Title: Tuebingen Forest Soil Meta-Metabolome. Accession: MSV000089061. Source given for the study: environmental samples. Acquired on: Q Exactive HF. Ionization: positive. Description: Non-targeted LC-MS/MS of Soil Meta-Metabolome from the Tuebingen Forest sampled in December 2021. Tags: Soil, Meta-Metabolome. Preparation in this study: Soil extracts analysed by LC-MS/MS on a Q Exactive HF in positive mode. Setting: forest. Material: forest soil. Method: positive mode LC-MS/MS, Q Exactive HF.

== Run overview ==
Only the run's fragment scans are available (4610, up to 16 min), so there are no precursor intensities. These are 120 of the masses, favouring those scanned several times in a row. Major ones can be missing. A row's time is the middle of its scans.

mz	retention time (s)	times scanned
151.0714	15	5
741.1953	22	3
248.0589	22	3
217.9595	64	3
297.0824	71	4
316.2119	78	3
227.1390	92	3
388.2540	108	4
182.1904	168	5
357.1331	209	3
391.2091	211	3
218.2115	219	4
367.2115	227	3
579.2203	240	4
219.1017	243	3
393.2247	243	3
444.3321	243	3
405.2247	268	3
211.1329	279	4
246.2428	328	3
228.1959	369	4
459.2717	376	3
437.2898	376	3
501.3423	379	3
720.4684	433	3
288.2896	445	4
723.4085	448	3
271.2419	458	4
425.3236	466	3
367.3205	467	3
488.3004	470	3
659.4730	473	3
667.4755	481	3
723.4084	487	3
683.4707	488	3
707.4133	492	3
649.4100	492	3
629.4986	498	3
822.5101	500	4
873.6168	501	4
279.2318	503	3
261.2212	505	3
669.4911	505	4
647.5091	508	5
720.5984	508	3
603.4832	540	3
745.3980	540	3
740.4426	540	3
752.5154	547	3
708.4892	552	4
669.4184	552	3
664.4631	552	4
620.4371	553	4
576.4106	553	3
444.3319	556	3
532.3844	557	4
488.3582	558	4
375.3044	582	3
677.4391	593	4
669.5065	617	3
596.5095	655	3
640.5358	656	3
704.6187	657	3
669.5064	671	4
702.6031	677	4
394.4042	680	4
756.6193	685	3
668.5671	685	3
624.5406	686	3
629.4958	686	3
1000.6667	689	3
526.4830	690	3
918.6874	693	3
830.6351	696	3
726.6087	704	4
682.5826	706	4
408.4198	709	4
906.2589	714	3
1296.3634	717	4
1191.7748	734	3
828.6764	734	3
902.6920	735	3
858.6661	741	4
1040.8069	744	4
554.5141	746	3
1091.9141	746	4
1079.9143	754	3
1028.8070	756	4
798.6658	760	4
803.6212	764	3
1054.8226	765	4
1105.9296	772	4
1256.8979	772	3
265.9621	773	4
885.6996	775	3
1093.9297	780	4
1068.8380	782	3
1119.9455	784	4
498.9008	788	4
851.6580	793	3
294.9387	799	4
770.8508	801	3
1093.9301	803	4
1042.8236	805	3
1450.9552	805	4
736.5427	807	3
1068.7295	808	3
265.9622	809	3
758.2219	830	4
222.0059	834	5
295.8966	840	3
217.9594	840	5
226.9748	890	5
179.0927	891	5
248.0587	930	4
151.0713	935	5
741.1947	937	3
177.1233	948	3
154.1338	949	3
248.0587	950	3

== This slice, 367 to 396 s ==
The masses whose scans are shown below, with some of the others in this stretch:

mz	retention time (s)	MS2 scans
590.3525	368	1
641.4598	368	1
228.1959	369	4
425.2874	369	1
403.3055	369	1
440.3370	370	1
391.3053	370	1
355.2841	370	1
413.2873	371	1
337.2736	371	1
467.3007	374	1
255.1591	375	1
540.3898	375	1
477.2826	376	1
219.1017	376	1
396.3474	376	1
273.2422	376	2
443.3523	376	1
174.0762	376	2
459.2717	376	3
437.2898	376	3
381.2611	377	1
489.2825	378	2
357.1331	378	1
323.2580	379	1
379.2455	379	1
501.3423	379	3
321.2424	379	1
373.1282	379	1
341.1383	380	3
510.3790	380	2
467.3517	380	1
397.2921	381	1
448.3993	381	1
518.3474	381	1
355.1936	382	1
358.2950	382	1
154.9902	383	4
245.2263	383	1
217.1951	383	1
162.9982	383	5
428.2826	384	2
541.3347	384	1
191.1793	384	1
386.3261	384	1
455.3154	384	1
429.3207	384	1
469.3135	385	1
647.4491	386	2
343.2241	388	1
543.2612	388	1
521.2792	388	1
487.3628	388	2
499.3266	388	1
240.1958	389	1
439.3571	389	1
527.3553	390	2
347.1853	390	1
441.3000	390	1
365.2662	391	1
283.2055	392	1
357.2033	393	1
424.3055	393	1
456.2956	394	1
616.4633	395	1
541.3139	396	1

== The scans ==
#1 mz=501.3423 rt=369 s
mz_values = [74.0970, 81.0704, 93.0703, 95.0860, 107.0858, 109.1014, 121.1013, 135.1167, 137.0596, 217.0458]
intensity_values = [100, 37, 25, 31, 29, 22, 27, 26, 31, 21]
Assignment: Fragments with one fitting formula: 109.1014 C8H13+, 107.0858 C8H11+, 95.0860 C7H11+, 93.0703 C7H9+, 81.0704 C6H9+. No confident formula. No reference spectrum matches.

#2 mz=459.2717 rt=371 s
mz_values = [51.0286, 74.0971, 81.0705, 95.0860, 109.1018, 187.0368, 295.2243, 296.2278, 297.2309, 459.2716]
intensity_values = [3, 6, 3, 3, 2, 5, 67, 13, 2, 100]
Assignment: Likely formula C25H40O6 ([M+Na]+, ion C25H40NaO6+).
Peak formulas, by exact mass: 95.0860: C7H11+ | 187.0368: C9H8NaO3+ | 295.2243: C16H32NaO3+ | 459.2716: C25H40NaO6+ precursor

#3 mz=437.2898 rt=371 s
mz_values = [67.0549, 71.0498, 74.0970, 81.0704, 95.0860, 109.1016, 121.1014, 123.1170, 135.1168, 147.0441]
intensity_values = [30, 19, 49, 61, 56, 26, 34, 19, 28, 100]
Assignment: Elutes with scan 2, and the two masses fit one molecule, C25H40O6, as [M+Na]+ there and [M+H]+ here. That would make the ion C25H41O6+.
Peak formulas, by exact mass: 67.0549: C5H7+ | 71.0498: C4H7O+ | 81.0704: C6H9+ | 95.0860: C7H11+ | 109.1016: C8H13+ | 147.0441: C9H7O2+

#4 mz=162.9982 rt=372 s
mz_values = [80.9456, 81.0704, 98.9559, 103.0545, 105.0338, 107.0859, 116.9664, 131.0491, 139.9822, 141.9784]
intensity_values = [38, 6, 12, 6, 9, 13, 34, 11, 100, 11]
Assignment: Likely inorganic or metal-containing ion.

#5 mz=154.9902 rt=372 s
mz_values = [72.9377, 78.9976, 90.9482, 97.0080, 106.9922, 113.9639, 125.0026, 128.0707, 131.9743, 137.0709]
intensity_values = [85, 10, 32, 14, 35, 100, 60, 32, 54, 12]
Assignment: Likely iron adduct ion: FeC4H7N2O+.

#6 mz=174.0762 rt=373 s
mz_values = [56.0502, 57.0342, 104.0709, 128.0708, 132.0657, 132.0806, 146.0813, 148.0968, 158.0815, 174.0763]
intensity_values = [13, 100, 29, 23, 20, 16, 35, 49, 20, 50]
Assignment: Composition C7H12NO4+; not identified further.
Peak formulas, by exact mass: 56.0502: C3H6N+ | 57.0342: C3H5O+ | 104.0709: C4H10NO2+ loss of C3H2O2 | 128.0708: C6H10NO2+ loss of CH2O2 | 132.0657: C5H10NO3+ loss of C2H2O | 146.0813: C6H12NO3+ loss of CO | 174.0763: C7H12NO4+ precursor

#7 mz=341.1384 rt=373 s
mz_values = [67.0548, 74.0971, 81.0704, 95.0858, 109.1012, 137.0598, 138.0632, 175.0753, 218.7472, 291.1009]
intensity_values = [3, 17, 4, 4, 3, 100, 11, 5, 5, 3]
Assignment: Composition C20H21O5+; not identified further.
Peak formulas, by exact mass: 81.0704: C6H9+ | 95.0858: C7H11+ | 137.0598: C8H9O2+ | 175.0753: C11H11O2+

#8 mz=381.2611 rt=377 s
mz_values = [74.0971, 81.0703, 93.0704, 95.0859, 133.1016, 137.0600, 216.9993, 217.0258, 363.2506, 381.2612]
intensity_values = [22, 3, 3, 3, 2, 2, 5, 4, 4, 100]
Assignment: Best ion formula, uncertain: C20H38NaO5+. Another ion of the same compound would help confirm this.

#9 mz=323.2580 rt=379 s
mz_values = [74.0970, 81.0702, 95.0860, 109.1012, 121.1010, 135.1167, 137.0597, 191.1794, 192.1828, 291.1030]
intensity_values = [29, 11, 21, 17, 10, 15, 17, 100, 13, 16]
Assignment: Likely formula C20H34O3 ([M+H]+, ion C20H35O3+).
Peak formulas, by exact mass: 81.0702: C6H9+ | 95.0860: C7H11+ | 109.1012: C8H13+ | 137.0597: C8H9O2+ | 191.1794: C14H23+

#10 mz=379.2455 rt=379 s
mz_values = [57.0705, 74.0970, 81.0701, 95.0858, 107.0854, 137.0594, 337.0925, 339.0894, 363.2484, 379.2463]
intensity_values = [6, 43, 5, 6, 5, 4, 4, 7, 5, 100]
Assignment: Best ion formula, uncertain: C20H36NaO5+. Another ion of the same compound would help confirm this.

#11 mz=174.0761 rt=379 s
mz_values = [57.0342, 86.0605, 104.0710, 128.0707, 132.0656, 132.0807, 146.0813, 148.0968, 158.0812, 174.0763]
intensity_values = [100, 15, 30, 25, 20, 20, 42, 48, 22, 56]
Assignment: Composition C7H12NO4+; not identified further.
Peak formulas, by exact mass: 57.0342: C3H5O+ | 86.0605: C4H8NO+ loss of C3H4O3 | 104.0710: C4H10NO2+ loss of C3H2O2 | 128.0707: C6H10NO2+ loss of CH2O2 | 132.0656: C5H10NO3+ loss of C2H2O | 146.0813: C6H12NO3+ loss of CO | 174.0763: C7H12NO4+ precursor

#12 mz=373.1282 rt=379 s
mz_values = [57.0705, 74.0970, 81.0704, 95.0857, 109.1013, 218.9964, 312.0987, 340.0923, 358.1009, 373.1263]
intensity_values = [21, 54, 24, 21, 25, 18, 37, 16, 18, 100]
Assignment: Fragments with one fitting formula: 109.1013 C8H13+, 95.0857 C7H11+, 81.0704 C6H9+, 74.0970 C4H12N+. No confident formula. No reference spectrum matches.

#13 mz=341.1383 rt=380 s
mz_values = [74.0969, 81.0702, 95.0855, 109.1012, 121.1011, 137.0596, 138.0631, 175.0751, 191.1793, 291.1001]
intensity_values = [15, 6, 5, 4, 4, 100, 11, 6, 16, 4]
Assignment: Composition C20H21O5+; not identified further.
Peak formulas, by exact mass: 81.0702: C6H9+ | 95.0855: C7H11+ | 109.1012: C8H13+ | 137.0596: C8H9O2+ | 175.0751: C11H11O2+

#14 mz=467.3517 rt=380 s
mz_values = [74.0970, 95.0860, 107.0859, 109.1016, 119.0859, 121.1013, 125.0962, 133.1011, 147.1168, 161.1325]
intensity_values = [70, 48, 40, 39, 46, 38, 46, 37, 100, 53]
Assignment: Composition C31H47O3+; not identified further.
Peak formulas, by exact mass: 95.0860: C7H11+ | 107.0859: C8H11+ | 109.1016: C8H13+ | 119.0859: C9H11+ | 125.0962: C8H13O+ | 161.1325: C12H17+

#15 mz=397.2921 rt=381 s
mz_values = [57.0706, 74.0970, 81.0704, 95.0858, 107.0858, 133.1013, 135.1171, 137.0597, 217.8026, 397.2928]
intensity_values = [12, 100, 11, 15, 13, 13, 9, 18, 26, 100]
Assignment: Fragments with one fitting formula: 107.0858 C8H11+, 95.0858 C7H11+, 81.0704 C6H9+, 74.0970 C4H12N+. No confident formula. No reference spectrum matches.

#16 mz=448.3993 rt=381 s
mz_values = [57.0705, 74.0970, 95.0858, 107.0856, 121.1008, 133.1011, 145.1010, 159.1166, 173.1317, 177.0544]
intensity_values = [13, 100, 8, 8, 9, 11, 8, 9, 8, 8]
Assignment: Ranked ion formulas (unconfirmed): C25H54NO5+, score 0.81. If C25H54NO5+: assigned product ions: 173.1317 C13H17+, 107.0856 C8H11+, 95.0858 C7H11+, 57.0705 C4H9+. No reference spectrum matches.

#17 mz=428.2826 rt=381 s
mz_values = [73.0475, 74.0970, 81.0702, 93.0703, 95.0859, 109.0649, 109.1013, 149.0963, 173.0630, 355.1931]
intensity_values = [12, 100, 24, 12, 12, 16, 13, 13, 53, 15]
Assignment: Ranked ion formulas (unconfirmed): C23H42NO4S+, score 0.65. The first would be C23H41NO4S as [M+H]+. If C23H42NO4S+: assigned ions: 355.1931 C19H31O4S+, 173.0630 C8H13O2S+, 149.0963 C10H13O+, 109.1013 C8H13+, 109.0649 C7H9O+, 95.0859 C7H11+, 93.0703 C7H9+, 81.0702 C6H9+, 74.0970 C4H12N+. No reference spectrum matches.

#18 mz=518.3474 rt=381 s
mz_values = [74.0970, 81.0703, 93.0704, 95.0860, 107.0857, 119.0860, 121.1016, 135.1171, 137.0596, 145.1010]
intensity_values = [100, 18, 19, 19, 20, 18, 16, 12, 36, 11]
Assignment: Best ion formula, uncertain: C30H48NO6+.
Peak formulas, by exact mass: 74.0970: C4H12N+ | 81.0703: C6H9+ | 93.0704: C7H9+ | 95.0860: C7H11+ | 107.0857: C8H11+ | 119.0860: C9H11+ | 137.0596: C8H9O2+

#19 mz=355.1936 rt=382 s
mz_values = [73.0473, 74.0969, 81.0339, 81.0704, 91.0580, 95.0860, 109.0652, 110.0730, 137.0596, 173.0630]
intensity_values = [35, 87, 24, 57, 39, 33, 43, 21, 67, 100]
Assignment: Fragments with one fitting formula: 109.0652 C7H9O+, 95.0860 C7H11+, 81.0704 C6H9+, 81.0339 C5H5O+, 74.0969 C4H12N+. No confident formula. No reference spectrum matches.

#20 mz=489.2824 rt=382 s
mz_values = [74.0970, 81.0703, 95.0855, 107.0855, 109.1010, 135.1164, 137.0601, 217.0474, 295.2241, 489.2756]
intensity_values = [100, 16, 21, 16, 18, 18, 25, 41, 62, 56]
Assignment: Fragments with one fitting formula: 137.0601 C8H9O2+, 109.1010 C8H13+, 107.0855 C8H11+, 95.0855 C7H11+, 81.0703 C6H9+, 74.0970 C4H12N+. No confident formula. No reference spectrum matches.

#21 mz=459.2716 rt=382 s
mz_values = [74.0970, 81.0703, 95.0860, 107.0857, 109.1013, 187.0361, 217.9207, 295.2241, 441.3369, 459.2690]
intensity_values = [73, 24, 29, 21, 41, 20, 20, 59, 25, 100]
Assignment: Fragments with one fitting formula: 109.1013 C8H13+, 107.0857 C8H11+, 95.0860 C7H11+, 81.0703 C6H9+, 74.0970 C4H12N+. No confident formula. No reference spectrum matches.

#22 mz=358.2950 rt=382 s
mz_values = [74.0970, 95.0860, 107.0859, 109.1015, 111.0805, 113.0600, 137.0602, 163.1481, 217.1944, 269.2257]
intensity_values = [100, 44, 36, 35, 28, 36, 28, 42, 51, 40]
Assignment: Composition C20H40NO4+; not identified further.
Peak formulas, by exact mass: 95.0860: C7H11+ | 107.0859: C8H11+ | 109.1015: C8H13+ | 111.0805: C7H11O+ | 113.0600: C6H9O2+ | 137.0602: C8H9O2+ | 163.1481: C12H19+

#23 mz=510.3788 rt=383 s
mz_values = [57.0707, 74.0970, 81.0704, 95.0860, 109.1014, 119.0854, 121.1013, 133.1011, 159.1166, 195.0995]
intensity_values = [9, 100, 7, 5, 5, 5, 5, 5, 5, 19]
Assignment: Best ion formula, uncertain: C29H52NO6+.
Peak formulas, by exact mass: 57.0707: C4H9+ | 81.0704: C6H9+ | 95.0860: C7H11+ | 109.1014: C8H13+ | 119.0854: C9H11+

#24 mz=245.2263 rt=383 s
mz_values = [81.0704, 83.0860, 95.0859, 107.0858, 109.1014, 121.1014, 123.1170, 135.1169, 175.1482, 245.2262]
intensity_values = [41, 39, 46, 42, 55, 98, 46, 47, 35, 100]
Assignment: Composition C18H29+; not identified further.
Peak formulas, by exact mass: 81.0704: C6H9+ | 83.0860: C6H11+ | 95.0859: C7H11+ | 107.0858: C8H11+ | 109.1014: C8H13+ | 175.1482: C13H19+ loss of C5H10 | 245.2262: C18H29+ precursor

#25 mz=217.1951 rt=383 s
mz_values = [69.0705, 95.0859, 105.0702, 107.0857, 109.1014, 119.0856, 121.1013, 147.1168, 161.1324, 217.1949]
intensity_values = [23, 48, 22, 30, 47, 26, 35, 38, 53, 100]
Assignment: Composition C16H25+; not identified further.
Peak formulas, by exact mass: 69.0705: C5H9+ | 95.0859: C7H11+ | 105.0702: C8H9+ | 107.0857: C8H11+ | 109.1014: C8H13+ | 119.0856: C9H11+ loss of C7H14 | 161.1324: C12H17+ loss of C4H8 | 217.1949: C16H25+ precursor

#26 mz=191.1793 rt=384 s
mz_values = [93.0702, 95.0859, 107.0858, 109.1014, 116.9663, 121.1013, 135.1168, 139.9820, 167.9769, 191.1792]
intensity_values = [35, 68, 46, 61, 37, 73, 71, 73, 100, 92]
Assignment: Composition C14H23+; not identified further.
Peak formulas, by exact mass: 93.0702: C7H9+ loss of C7H14 | 95.0859: C7H11+ loss of C7H12 | 107.0858: C8H11+ loss of C6H12 | 109.1014: C8H13+ loss of C6H10 | 191.1792: C14H23+ precursor

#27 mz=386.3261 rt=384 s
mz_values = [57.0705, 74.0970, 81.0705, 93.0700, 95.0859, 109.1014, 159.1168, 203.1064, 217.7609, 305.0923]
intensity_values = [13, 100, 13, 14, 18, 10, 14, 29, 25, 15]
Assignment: Best ion formula, uncertain: C22H44NO4+.
Peak formulas, by exact mass: 57.0705: C4H9+ | 74.0970: C4H12N+ | 81.0705: C6H9+ | 93.0700: C7H9+ | 95.0859: C7H11+ | 109.1014: C8H13+

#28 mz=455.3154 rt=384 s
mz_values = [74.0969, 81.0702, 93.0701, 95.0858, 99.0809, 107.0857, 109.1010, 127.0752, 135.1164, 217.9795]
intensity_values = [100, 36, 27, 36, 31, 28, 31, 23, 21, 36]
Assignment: Composition C29H43O4+; not identified further.
Peak formulas, by exact mass: 81.0702: C6H9+ | 93.0701: C7H9+ | 95.0858: C7H11+ | 99.0809: C6H11O+ | 107.0857: C8H11+ | 109.1010: C8H13+ | 127.0752: C7H11O2+

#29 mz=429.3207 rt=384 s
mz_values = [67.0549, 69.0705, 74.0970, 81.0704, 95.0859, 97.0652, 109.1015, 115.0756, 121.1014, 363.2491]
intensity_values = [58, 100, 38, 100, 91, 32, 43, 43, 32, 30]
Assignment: Fragments with one fitting formula: 115.0756 C6H11O2+, 109.1015 C8H13+, 97.0652 C6H9O+, 95.0859 C7H11+, 81.0704 C6H9+, 74.0970 C4H12N+. No confident formula. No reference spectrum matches.

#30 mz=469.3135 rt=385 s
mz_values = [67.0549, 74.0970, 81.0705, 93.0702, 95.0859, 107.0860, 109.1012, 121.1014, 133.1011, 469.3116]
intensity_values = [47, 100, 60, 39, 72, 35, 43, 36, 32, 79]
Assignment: Fragments with one fitting formula: 109.1012 C8H13+, 107.0860 C8H11+, 95.0859 C7H11+, 93.0702 C7H9+, 74.0970 C4H12N+. No confident formula. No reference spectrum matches.

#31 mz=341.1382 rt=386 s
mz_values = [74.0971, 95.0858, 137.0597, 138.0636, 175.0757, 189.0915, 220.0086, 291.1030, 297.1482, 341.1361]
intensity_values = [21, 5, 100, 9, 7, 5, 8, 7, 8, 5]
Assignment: Composition C20H21O5+; not identified further.
Peak formulas, by exact mass: 95.0858: C7H11+ | 137.0597: C8H9O2+ | 175.0757: C11H11O2+ | 189.0915: C12H13O2+ | 297.1482: C19H21O3+ loss of CO2 | 341.1361: C20H21O5+ precursor
Chance of each structure: pinoresinol, COc1cc(C2OCC3C(c4ccc(O)c(OC)c4)OCC23)ccc1O as [M+H-H2O]+, p=0.23 | COc1cc(C2OCC3C(c4ccc5c(c4)CO5)OCC23)ccc1O as [M+H]+, p=0.03 | something else, p=0.74

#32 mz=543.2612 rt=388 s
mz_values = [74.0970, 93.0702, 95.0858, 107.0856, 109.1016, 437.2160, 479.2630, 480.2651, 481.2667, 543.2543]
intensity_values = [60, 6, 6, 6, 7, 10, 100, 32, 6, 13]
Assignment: Fragments with one fitting formula: 109.1016 C8H13+, 107.0856 C8H11+, 95.0858 C7H11+, 93.0702 C7H9+. No confident formula. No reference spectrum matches.

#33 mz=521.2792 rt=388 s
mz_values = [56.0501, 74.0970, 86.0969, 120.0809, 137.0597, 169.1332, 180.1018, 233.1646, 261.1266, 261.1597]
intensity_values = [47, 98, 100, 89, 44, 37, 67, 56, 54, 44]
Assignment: Fragments with one fitting formula: 120.0809 C8H10N+, 86.0969 C5H12N+, 74.0970 C4H12N+. Commonly read as 120.0809 (phenylalanine immonium), 86.0969 (leucine or isoleucine immonium), though other structures fit. No confident formula. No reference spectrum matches.

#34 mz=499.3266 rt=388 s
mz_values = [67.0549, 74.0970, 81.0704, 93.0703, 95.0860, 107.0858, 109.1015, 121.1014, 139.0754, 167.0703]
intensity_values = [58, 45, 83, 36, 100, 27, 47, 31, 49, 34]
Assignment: Likely formula C27H46O8 ([M+H]+, ion C27H47O8+).
Peak formulas, by exact mass: 67.0549: C5H7+ | 81.0704: C6H9+ | 93.0703: C7H9+ | 95.0860: C7H11+ | 107.0858: C8H11+ | 109.1015: C8H13+ | 139.0754: C8H11O2+ | 167.0703: C9H11O3+

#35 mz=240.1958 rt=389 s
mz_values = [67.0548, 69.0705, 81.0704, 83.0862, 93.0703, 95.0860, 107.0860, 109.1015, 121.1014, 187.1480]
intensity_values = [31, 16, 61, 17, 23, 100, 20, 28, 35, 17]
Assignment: Composition C14H26NO2+; not identified further.
Peak formulas, by exact mass: 67.0548: C5H7+ | 69.0705: C5H9+ | 81.0704: C6H9+ | 83.0862: C6H11+ | 93.0703: C7H9+ | 95.0860: C7H11+ | 107.0860: C8H11+ | 109.1015: C8H13+ | 187.1480: C14H19+ loss of 2 H2O + NH3

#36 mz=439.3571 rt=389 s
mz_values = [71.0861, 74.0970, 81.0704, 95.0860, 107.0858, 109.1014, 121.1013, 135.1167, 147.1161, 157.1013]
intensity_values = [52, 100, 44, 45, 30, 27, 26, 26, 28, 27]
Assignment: Fragments with one fitting formula: 157.1013 C12H13+, 109.1014 C8H13+, 107.0858 C8H11+, 95.0860 C7H11+, 81.0704 C6H9+, 74.0970 C4H12N+. No confident formula. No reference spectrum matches.

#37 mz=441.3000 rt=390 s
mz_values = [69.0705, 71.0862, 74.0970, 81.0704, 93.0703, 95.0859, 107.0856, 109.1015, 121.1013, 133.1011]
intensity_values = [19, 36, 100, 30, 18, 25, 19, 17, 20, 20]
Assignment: Best ion formula, uncertain: C28H41O4+.
Peak formulas, by exact mass: 69.0705: C5H9+ | 71.0862: C5H11+ | 81.0704: C6H9+ | 93.0703: C7H9+ | 95.0859: C7H11+ | 107.0856: C8H11+ | 109.1015: C8H13+

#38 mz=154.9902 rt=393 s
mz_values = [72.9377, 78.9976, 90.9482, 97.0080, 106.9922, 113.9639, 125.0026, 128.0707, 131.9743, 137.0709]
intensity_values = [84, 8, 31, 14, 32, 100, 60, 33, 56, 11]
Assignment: Likely iron adduct ion: FeC4H7N2O+.

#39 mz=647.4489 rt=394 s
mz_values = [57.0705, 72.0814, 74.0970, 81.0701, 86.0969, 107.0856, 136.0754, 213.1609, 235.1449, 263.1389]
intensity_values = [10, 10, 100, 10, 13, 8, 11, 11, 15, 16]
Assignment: Fragments with one fitting formula: 136.0754 C8H10NO+, 107.0856 C8H11+, 86.0969 C5H12N+, 81.0701 C6H9+, 74.0970 C4H12N+. No confident formula. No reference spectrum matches.

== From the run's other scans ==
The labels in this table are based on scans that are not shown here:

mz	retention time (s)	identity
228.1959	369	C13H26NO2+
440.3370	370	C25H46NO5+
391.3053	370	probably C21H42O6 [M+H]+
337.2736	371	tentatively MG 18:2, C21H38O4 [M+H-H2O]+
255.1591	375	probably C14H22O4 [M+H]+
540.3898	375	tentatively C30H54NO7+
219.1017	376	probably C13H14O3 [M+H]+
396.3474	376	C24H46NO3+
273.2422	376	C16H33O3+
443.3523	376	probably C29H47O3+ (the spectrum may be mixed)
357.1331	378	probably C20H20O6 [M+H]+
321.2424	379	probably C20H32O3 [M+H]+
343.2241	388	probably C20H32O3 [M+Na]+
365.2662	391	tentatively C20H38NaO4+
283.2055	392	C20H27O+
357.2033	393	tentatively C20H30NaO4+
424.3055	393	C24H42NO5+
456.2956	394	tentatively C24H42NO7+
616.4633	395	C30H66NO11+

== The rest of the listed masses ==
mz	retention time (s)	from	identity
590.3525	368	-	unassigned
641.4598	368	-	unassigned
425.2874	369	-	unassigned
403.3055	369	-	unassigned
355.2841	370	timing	probably [M+H]+ of the molecule that gives 337.2736 (tentatively MG 18:2)
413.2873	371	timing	probably [M+Na]+ of the molecule that gives 391.3053 (C21H42O6)
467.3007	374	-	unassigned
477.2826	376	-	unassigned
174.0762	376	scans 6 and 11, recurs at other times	C7H12NO4+ (perhaps background, or a peak's tail)
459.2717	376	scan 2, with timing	probably [M+Na]+ of the molecule that gives 437.2898 (C25H40O6)
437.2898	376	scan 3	probably C25H40O6 [M+H]+
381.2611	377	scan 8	tentatively C20H38NaO5+
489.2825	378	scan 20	unassigned
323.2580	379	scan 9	probably C20H34O3 [M+H]+
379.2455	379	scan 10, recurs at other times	tentatively C20H36NaO5+ (perhaps background, or a peak's tail)
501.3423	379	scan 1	unassigned
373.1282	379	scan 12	unassigned
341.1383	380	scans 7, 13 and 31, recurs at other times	C20H21O5+ (perhaps background, or a peak's tail)
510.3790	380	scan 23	tentatively C29H52NO6+
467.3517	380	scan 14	C31H47O3+
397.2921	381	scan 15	unassigned
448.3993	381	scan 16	unassigned
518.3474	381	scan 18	tentatively C30H48NO6+
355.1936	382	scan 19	unassigned
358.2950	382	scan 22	C20H40NO4+
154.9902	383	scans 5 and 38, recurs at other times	probably an iron adduct ion (perhaps background, or a peak's tail)
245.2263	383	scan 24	C18H29+
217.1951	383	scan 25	C16H25+
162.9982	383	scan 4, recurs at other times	probably an inorganic or metal-containing ion (perhaps background, or a peak's tail)
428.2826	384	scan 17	unassigned
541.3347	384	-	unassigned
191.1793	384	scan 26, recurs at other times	C14H23+ (perhaps background, or a peak's tail)
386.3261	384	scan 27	tentatively C22H44NO4+
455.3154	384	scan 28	C29H43O4+
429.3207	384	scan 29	unassigned
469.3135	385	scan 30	unassigned
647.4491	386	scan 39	unassigned
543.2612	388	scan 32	unassigned
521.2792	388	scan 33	unassigned
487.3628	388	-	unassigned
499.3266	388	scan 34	probably C27H46O8 [M+H]+
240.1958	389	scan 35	C14H26NO2+
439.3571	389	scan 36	unassigned
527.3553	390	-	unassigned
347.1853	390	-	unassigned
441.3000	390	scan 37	tentatively C28H41O4+
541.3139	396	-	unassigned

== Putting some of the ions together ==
- At 370 s, 2 masses probably come from one molecule, C21H42O6: 391.3053 [M+H]+ and 413.2873 [M+Na]+.
- At 371 s, 2 masses probably come from one molecule, tentatively MG 18:2 (C21H38O4): 337.2736 [M+H-H2O]+ and 355.2841 [M+H]+.
- At 376 s, 2 masses probably come from one molecule, C25H40O6: 437.2898 [M+H]+ and 459.2717 [M+Na]+.